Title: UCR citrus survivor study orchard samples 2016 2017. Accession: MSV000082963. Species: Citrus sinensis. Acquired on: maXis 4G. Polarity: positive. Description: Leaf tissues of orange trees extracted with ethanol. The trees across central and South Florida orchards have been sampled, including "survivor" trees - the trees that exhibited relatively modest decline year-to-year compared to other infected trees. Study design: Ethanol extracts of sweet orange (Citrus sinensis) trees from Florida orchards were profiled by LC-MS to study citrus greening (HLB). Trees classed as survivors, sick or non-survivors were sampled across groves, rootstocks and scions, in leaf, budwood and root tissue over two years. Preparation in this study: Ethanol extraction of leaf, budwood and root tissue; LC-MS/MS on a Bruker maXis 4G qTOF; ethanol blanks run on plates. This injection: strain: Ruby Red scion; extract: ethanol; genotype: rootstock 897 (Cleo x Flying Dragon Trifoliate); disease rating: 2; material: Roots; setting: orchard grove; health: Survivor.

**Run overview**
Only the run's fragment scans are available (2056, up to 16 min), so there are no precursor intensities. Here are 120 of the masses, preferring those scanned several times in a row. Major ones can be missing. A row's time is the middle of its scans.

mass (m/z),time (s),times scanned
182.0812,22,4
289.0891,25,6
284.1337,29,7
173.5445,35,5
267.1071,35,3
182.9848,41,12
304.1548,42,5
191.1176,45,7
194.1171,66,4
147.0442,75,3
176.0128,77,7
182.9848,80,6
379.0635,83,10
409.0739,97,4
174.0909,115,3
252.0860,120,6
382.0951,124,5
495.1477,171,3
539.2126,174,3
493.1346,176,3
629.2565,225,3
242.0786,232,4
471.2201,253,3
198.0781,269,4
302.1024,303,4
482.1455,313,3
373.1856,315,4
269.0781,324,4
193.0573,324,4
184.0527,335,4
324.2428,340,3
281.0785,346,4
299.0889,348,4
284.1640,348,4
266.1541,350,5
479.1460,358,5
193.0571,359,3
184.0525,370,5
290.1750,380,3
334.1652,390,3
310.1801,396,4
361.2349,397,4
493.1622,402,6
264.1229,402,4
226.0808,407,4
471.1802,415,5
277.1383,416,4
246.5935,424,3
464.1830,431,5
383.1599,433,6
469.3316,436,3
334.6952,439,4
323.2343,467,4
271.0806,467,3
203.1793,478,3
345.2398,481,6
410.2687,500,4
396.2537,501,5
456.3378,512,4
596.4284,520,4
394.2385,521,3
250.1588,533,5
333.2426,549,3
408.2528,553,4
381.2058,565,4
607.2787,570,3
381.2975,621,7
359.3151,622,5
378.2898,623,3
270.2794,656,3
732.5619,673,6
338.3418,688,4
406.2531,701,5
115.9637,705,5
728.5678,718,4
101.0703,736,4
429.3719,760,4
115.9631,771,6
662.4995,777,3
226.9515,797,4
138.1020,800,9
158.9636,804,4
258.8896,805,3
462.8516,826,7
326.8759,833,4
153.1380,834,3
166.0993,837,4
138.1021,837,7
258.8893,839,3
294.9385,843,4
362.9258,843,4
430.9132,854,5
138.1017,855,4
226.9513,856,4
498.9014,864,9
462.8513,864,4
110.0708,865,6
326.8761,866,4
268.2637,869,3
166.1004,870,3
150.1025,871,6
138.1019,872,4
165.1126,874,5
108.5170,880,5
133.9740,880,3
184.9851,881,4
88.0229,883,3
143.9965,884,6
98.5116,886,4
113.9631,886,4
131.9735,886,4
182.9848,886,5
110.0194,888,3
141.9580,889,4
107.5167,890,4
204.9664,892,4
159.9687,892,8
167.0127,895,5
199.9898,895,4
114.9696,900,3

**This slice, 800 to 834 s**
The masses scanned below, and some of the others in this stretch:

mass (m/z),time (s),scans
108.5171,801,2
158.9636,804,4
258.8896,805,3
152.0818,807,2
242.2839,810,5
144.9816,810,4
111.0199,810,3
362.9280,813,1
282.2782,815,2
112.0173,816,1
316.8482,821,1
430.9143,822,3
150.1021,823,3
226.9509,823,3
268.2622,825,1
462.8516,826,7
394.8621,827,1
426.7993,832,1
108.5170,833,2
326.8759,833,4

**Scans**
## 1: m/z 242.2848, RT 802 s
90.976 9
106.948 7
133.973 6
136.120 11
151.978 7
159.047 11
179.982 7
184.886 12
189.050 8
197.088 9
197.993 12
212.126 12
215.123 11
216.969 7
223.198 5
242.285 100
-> Ion formula probably C16H36N+. This scan alone may not settle the call.

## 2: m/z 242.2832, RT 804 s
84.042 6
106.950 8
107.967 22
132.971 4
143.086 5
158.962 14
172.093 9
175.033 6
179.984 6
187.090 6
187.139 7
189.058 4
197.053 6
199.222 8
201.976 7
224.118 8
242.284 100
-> Ion formula probably C16H36N+. This scan alone may not settle the call.

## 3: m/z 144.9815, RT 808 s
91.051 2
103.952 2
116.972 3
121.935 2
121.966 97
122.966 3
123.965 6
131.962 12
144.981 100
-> Reads as inorganic or metal-containing ion.

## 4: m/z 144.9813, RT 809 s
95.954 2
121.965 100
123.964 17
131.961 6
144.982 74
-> Reads as inorganic or metal-containing ion.

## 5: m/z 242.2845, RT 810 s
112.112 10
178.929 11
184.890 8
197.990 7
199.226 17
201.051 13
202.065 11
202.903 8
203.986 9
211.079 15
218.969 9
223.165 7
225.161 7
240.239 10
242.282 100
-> Ion formula probably C16H36N+.

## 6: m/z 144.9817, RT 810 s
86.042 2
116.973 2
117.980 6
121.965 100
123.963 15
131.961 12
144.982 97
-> Reads as inorganic or metal-containing ion.

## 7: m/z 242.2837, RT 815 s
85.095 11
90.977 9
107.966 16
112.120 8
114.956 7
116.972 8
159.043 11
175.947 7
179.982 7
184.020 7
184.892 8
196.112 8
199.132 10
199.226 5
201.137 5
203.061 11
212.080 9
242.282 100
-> Ion formula probably C16H36N+.

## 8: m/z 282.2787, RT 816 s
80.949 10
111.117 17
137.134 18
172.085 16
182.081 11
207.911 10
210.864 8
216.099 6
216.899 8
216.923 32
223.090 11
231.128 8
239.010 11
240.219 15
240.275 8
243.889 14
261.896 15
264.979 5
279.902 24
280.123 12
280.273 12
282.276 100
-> Ion formula probably C18H36NO+. This scan alone may not settle the call. Some main peaks are unassigned, so the spectrum may be mixed.

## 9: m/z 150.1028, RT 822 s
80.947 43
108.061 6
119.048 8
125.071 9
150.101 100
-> Composition C8H12N3+; not identified further. This scan alone may not settle the call.

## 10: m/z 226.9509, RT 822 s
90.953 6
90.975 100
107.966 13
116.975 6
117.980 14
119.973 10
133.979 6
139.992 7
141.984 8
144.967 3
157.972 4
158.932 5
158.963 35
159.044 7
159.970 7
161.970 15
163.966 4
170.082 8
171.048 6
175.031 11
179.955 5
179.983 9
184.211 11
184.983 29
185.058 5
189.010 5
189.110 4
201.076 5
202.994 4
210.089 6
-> Reads as salt cluster ion.

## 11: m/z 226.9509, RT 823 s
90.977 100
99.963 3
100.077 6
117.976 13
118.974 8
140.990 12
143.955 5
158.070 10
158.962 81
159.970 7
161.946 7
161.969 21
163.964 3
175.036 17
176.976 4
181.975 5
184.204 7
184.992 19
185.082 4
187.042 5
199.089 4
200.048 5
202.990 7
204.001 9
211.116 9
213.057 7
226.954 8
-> Reads as salt cluster ion. This scan alone may not settle the call.

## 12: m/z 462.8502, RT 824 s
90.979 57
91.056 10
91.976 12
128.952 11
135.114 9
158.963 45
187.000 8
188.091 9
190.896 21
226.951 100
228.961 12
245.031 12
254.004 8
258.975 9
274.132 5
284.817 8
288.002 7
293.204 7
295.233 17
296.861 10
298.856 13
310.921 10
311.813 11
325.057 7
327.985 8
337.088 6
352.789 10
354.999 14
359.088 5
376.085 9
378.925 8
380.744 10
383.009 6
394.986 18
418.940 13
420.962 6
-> Ion formula probably C17H7BrCl2KO4+. This scan alone may not settle the call.

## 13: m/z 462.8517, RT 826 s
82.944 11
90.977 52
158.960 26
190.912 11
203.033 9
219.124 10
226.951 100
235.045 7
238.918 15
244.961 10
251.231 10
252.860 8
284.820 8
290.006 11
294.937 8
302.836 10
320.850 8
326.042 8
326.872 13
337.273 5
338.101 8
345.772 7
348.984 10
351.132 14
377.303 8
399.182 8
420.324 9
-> Ion formula probably C17H7BrCl2KO4+. This scan alone may not settle the call.

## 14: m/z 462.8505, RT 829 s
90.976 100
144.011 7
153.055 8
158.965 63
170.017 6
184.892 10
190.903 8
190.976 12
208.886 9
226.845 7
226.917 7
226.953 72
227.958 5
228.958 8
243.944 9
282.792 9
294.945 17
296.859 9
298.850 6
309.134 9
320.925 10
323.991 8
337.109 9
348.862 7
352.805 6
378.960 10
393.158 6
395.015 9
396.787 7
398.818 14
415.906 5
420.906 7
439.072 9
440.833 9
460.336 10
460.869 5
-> Ion formula probably C17H7BrCl2KO4+. This scan alone may not settle the call. Some main peaks are unassigned, so the spectrum may be mixed.

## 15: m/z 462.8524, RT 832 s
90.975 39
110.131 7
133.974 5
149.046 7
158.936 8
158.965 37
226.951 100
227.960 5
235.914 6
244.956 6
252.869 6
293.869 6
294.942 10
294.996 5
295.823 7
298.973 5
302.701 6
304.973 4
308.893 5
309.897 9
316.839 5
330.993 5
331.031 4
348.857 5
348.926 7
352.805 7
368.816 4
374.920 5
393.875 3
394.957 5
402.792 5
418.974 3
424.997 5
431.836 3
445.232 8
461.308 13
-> Ion formula probably C17H7BrCl2KO4+. This scan alone may not settle the call.

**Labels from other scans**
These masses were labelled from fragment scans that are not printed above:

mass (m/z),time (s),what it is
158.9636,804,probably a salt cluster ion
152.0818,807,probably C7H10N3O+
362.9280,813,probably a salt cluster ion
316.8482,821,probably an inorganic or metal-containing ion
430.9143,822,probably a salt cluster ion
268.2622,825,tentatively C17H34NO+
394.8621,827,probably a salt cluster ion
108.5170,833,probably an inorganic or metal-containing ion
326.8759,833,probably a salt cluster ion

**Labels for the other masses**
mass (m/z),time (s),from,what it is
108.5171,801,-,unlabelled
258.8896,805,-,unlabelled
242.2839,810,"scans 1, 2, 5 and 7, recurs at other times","tentatively C16H36N+ (perhaps background, or a peak's tail)"
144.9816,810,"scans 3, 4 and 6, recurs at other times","probably an inorganic or metal-containing ion (perhaps background, or a peak's tail)"
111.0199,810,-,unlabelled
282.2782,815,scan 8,tentatively C18H36NO+ (the spectrum may be mixed)
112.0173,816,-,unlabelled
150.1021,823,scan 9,probably C8H12N3+
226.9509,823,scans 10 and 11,probably a salt cluster ion
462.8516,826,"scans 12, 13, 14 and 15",tentatively C17H7BrCl2KO4+
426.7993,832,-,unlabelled